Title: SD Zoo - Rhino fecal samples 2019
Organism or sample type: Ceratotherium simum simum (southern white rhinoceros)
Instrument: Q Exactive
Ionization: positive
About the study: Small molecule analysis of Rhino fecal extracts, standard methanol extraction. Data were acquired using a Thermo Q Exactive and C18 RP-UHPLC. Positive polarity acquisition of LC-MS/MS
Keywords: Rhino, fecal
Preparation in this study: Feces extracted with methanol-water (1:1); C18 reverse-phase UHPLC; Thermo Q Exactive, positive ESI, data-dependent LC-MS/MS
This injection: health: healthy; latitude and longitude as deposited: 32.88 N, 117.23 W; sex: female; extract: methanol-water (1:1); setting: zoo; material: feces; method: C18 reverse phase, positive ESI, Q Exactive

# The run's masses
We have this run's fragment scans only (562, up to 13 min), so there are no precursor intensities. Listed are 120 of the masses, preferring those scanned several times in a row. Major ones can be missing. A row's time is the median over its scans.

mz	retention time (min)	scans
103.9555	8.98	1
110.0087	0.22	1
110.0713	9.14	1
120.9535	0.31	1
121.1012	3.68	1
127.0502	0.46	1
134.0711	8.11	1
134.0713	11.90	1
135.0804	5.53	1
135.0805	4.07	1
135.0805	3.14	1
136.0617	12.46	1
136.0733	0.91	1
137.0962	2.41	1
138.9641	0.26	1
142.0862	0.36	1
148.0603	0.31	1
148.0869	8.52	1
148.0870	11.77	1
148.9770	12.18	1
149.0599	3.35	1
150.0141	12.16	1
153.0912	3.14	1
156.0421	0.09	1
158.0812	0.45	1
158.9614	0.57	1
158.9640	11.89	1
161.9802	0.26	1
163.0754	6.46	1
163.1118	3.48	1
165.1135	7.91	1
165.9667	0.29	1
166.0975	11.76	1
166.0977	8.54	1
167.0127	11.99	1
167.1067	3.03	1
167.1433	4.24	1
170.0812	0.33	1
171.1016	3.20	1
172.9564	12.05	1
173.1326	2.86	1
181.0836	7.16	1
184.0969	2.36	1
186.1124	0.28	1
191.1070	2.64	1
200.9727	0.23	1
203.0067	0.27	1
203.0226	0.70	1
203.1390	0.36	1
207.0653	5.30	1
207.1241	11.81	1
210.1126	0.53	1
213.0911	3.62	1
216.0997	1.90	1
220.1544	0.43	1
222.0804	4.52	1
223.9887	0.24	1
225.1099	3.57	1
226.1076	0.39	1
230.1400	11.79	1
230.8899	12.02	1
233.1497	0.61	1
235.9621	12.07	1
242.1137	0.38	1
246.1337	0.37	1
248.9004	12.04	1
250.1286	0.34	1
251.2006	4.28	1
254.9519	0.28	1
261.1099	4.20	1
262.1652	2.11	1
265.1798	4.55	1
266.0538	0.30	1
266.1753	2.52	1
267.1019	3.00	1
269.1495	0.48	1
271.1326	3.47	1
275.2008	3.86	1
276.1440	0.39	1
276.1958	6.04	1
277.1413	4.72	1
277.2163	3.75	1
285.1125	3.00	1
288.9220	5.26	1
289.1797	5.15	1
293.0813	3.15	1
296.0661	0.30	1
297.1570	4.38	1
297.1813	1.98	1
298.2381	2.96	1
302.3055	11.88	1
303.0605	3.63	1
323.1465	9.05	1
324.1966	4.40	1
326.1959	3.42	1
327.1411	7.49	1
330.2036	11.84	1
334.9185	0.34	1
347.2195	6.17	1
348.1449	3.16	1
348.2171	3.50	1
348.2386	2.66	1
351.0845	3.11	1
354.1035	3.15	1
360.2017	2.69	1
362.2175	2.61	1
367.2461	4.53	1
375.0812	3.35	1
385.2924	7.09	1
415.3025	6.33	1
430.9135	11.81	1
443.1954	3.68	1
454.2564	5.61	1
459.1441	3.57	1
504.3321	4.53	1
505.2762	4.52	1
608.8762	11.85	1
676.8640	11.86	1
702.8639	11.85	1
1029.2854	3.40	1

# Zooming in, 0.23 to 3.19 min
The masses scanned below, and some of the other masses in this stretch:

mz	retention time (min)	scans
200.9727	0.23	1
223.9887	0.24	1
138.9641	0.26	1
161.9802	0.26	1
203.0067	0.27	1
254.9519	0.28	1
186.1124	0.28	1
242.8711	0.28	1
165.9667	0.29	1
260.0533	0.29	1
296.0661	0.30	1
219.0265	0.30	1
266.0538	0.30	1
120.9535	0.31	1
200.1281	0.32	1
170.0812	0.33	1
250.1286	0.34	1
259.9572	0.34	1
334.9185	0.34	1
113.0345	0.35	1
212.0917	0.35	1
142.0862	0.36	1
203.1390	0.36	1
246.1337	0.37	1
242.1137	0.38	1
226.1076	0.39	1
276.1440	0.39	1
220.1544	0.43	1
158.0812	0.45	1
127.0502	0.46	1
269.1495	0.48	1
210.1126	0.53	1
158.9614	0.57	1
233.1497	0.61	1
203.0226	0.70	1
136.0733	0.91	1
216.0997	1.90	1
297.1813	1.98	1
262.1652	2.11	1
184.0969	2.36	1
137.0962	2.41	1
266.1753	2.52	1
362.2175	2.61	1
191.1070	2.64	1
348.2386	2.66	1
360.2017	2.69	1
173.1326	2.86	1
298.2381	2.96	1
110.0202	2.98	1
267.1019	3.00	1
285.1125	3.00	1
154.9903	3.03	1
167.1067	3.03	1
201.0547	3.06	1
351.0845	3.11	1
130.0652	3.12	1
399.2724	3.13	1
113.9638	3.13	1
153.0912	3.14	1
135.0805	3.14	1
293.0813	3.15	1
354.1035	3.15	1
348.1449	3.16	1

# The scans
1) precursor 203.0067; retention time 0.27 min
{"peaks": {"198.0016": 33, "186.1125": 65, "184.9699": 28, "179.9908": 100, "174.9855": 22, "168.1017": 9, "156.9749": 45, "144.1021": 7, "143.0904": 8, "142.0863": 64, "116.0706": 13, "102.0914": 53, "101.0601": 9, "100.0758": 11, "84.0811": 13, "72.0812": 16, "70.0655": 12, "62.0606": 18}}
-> Likely inorganic or metal-containing ion. A better scan would help confirm this. Estimated probability 0.78.

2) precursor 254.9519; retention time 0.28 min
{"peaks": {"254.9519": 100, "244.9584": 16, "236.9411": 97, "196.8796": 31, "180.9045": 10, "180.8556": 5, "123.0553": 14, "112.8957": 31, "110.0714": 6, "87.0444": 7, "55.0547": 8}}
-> Likely inorganic or metal-containing ion. Estimated probability 0.80.

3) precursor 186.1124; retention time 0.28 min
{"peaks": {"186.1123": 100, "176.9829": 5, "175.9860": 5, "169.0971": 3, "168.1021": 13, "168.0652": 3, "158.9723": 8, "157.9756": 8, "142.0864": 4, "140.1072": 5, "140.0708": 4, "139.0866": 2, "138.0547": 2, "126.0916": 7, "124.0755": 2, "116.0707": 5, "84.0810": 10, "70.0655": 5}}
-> C9H16NO3+; most likely C9H15NO3 as [M+H]+. No structure assigned. Estimated probability 0.78.
Fragment ions: 70.0655 C4H8N+; 84.0810 C5H10N+; 116.0707 C5H10NO2+ (C4H6O lost); 124.0755 C7H10NO+ (C2H6O2 lost); 126.0916 C7H12NO+ (C2H4O2 lost); 138.0547 C7H8NO2+; 140.0708 C7H10NO2+ (C2H6O lost); 140.1072 C8H14NO+ (CH2O2 lost); 142.0864 C7H12NO2+ (C2H4O lost); 168.1021 C9H14NO2+ (H2O lost); 186.1123 precursor

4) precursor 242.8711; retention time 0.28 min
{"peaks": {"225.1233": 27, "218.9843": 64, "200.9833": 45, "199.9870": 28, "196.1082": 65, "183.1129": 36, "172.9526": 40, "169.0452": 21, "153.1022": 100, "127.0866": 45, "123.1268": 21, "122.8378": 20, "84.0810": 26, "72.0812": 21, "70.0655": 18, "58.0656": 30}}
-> No confident formula. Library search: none.

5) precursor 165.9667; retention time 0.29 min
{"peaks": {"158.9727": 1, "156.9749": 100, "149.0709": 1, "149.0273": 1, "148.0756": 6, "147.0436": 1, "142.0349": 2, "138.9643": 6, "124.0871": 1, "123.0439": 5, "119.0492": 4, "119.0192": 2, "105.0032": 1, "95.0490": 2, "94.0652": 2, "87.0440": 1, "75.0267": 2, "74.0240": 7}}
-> No confident formula. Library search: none.

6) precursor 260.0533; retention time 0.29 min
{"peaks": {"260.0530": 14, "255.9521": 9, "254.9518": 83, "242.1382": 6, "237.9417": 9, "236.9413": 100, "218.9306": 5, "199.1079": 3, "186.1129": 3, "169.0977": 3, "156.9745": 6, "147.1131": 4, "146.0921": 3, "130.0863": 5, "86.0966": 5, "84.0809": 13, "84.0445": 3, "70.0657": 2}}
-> Best ion formula, uncertain: C8H15KNO6+. This ion alone may not settle the call. Much of the strong signal is not assigned to this ion.

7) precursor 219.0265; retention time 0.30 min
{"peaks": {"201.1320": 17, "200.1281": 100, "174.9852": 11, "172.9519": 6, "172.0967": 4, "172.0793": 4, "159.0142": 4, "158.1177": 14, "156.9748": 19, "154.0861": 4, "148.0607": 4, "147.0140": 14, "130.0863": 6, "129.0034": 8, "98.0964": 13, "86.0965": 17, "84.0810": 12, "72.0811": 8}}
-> No confident formula. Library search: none.

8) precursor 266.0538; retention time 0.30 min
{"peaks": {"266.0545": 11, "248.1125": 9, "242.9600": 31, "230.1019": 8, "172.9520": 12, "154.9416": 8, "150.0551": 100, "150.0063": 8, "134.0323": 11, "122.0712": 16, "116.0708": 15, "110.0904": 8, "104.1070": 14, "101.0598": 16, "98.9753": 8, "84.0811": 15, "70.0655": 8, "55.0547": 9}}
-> [M+K]+ of C9H13N3O4; best candidate, uncertain: Deoxycytidine, N=c1ccn(C2CC(O)C(CO)O2)c(O)n1. Estimated probability 0.56.
Possible structures for C9H13N3O4 [M+K]+ (probability): Deoxycytidine, N=c1ccn(C2CC(O)C(CO)O2)c(O)n1: 56%; not listed: 44%
Fragment ions: 55.0547 C4H7+; 70.0655 C4H8N+; 84.0811 C5H10N+; 101.0598 C5H9O2+; 116.0708 C5H10NO2+; 122.0712 C6H8N3+; 150.0063 C4H5KN3O+; 150.0551 C8H8NO2+; 266.0545 precursor

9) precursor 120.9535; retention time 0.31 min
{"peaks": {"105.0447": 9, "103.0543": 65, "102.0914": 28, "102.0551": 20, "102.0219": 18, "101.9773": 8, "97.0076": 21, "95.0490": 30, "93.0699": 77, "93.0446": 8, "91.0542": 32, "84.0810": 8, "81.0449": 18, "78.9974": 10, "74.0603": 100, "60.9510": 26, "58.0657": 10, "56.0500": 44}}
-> No confident formula. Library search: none.

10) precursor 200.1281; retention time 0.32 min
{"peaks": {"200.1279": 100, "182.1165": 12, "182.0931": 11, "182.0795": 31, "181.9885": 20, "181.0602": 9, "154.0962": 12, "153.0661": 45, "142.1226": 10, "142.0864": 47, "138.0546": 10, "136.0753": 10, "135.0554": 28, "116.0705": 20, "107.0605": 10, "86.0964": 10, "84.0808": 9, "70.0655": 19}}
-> Best ion formula, uncertain: C10H18NO3+.

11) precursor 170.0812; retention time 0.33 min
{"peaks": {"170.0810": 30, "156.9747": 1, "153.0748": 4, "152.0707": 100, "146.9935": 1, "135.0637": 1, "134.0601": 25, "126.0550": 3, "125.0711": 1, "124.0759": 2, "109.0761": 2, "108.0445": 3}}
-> Likely pyridoxine, Cc1ncc(CO)c(CO)c1O (C8H11NO3, [M+H]+). Estimated probability 0.80. Likely class: Pyridines and derivatives.
Possible structures for C8H11NO3 [M+H]+ (probability): pyridoxine, Cc1ncc(CO)c(CO)c1O: 80%; not listed: 20%
Fragment ions: 134.0601 C8H8NO+ (2 H2O lost); 152.0707 C8H10NO2+ (H2O lost); 170.0810 precursor

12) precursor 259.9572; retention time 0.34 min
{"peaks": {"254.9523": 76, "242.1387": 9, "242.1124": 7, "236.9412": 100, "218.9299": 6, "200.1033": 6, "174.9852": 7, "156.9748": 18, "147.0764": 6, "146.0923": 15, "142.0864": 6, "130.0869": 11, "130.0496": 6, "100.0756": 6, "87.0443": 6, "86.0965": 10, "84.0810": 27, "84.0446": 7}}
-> No confident formula. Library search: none.

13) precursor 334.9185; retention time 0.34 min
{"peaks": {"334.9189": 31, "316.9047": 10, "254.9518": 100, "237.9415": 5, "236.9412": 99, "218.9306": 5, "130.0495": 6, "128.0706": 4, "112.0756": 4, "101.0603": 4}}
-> Likely inorganic or metal-containing ion. Estimated probability 0.80.

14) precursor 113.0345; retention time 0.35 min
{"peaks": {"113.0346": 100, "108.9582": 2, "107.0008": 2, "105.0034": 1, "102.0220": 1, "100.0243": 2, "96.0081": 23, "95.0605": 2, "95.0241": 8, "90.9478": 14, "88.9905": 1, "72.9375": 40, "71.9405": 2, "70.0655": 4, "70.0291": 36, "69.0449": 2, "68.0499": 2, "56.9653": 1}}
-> Likely Uracil, O=c1cc[nH]c(=O)[nH]1 (C4H4N2O2, [M+H]+). Estimated probability 0.78.
Possible structures for C4H4N2O2 [M+H]+ (probability): Uracil, O=c1cc[nH]c(=O)[nH]1: 78%; not listed: 22%
Fragment ions: 69.0449 C3H5N2+ (CO2 lost); 70.0291 C3H4NO+ (HNCO lost); 95.0241 C4H3N2O+ (H2O lost); 96.0081 C4H2NO2+ (NH3 lost); 113.0346 precursor

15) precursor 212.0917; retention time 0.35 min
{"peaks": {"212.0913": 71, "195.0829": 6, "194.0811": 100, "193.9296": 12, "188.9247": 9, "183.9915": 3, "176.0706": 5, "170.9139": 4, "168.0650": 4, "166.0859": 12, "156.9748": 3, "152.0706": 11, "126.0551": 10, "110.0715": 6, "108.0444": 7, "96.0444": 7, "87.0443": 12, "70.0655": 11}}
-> C10H14NO4+; most likely C10H13NO4 as [M+H]+. No structure assigned. Estimated probability 0.89.
Possible structures for C10H13NO4 [M+H]+ (probability): 4-[2-formyl-5-(hydroxymethyl)pyrrol-1-yl]butanoic acid, O=Cc1ccc(CO)n1CCCC(=O)O: 31%; not listed: 69%
Fragment ions: 70.0655 C4H8N+; 87.0443 C4H7O2+; 96.0444 C5H6NO+; 108.0444 C6H6NO+; 126.0551 C6H8NO2+ (C4H6O2 lost); 152.0706 C8H10NO2+ (C2H4O2 lost); 166.0859 C9H12NO2+ (CH2O2 lost); 176.0706 C10H10NO2+ (2 H2O lost); 194.0811 C10H12NO3+ (H2O lost); 212.0913 precursor

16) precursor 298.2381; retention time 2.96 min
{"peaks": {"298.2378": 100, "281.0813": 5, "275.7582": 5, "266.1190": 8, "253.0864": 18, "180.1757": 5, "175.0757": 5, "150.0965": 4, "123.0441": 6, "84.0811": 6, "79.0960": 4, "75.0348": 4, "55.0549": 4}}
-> Best ion formula, uncertain: C17H32NO3+. A better scan would help confirm this.

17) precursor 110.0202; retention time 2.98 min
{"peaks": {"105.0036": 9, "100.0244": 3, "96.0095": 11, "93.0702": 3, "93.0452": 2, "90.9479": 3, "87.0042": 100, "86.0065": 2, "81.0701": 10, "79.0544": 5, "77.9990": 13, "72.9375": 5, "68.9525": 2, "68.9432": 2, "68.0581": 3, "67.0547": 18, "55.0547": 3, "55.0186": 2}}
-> No confident formula. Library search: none.

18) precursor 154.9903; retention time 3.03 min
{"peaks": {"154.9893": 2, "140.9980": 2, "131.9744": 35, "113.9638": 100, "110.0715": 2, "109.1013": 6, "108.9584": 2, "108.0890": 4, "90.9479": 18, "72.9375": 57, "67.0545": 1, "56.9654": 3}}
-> Likely inorganic or metal-containing ion. Estimated probability 0.80.

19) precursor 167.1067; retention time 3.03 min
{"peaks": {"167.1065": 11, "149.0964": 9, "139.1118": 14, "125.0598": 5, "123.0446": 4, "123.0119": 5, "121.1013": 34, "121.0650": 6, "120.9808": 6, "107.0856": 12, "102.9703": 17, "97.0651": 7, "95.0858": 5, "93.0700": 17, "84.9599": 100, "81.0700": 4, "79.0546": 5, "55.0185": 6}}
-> Ion formula C10H15O2+; adduct and structure open. Much of the strong signal is not assigned to this ion.

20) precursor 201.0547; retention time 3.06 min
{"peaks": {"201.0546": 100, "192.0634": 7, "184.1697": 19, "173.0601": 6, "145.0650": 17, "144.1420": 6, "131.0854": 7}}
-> Ion formula C12H9O3+; adduct and structure open. A better scan would help confirm this.

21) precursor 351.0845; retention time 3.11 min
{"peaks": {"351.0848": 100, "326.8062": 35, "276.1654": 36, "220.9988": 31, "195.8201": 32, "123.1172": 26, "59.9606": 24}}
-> Best ion formula, uncertain: C18H16NaO6+. A better scan would help confirm this.

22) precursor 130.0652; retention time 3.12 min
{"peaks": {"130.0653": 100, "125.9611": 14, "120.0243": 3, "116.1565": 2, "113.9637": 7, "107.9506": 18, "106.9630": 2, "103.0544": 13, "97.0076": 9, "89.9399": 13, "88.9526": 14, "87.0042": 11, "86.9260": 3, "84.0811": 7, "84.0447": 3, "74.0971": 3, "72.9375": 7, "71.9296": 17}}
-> Best ion formula, uncertain: C9H8N+.

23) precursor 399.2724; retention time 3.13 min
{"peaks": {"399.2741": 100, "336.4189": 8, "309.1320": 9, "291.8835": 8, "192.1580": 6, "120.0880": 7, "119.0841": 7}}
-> Best ion formula, uncertain: C20H40NaO6+. A better scan would help confirm this.

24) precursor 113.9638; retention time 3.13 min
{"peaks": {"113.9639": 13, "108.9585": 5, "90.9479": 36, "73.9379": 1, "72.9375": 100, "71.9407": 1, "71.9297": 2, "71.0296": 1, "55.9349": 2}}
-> Reads as iron adduct ion (FeC2H4NO+). Estimated probability 0.97.

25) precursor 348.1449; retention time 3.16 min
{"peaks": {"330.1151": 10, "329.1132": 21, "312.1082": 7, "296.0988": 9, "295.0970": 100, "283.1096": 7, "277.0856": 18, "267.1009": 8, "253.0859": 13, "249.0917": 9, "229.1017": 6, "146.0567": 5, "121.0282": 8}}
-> C18H22NO6+; most likely C18H18O6 as [M+NH4]+. No structure assigned. Estimated probability 0.83.
Possible structures for C18H18O6 [M+NH4]+ (probability): O=C(O)CCc1ccc(O)c(-c2cc(CCC(=O)O)ccc2O)c1: 12%; not listed: 88%
Fragment ions: 121.0282 C7H5O2+; 249.0917 C17H13O2+; 253.0859 C16H13O3+; 267.1009 C17H15O3+; 277.0856 C18H13O3+; 295.0970 C18H15O4+ (2 H2O + NH3 lost)

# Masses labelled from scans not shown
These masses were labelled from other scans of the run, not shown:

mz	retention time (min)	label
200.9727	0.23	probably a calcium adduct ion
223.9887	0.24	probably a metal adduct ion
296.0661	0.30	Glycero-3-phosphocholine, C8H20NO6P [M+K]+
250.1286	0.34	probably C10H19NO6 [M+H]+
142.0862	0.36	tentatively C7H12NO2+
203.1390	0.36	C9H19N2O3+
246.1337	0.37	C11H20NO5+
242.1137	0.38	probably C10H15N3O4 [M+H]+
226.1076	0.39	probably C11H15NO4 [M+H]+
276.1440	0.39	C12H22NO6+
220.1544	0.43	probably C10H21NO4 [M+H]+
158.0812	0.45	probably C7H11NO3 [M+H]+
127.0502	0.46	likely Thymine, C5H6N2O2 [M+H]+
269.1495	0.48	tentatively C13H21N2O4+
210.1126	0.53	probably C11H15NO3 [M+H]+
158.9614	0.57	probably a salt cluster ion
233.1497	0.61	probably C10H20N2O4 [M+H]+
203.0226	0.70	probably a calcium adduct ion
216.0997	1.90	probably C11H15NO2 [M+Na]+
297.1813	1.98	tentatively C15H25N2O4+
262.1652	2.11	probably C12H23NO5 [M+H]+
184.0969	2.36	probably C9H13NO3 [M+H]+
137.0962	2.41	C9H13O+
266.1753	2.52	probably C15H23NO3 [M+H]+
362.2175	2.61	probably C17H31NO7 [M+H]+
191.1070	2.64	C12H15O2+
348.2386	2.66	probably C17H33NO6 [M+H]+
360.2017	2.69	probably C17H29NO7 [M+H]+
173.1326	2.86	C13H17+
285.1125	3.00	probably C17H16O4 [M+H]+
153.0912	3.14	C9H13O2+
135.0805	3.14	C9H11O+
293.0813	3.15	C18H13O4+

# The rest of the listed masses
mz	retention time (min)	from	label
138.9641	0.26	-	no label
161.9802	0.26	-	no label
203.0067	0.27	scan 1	probably an inorganic or metal-containing ion
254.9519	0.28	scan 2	probably an inorganic or metal-containing ion
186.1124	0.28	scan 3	probably C9H15NO3 [M+H]+
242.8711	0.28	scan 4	no label
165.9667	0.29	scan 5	no label
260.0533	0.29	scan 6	tentatively C8H15KNO6+ (the spectrum may be mixed)
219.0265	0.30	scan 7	no label
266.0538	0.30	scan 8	tentatively Deoxycytidine, C9H13N3O4 [M+K]+
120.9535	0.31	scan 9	no label
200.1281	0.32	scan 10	tentatively C10H18NO3+
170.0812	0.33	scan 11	likely pyridoxine, C8H11NO3 [M+H]+
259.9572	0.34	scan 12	no label
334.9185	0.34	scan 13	probably an inorganic or metal-containing ion
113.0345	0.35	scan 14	likely Uracil, C4H4N2O2 [M+H]+
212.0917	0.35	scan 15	probably C10H13NO4 [M+H]+
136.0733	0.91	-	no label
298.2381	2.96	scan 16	tentatively C17H32NO3+
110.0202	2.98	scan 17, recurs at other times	no label (perhaps background, or a peak's tail)
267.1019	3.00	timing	probably [M+H-H2O]+ of the molecule that gives 285.1125 (C17H16O4)
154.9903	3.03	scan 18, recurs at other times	probably an inorganic or metal-containing ion (perhaps background, or a peak's tail)
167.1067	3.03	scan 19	probably C10H15O2+ (the spectrum may be mixed)
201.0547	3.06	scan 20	probably C12H9O3+
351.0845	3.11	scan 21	tentatively C18H16NaO6+
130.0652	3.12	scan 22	tentatively C9H8N+
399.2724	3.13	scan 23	tentatively C20H40NaO6+
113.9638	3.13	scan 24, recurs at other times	probably an iron adduct ion (perhaps background, or a peak's tail)
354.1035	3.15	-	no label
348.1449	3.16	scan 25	probably C18H18O6 [M+NH4]+

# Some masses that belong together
- At 3.00 min, 2 masses probably come from one molecule, C17H16O4: 285.1125 [M+H]+ and 267.1019 [M+H-H2O]+.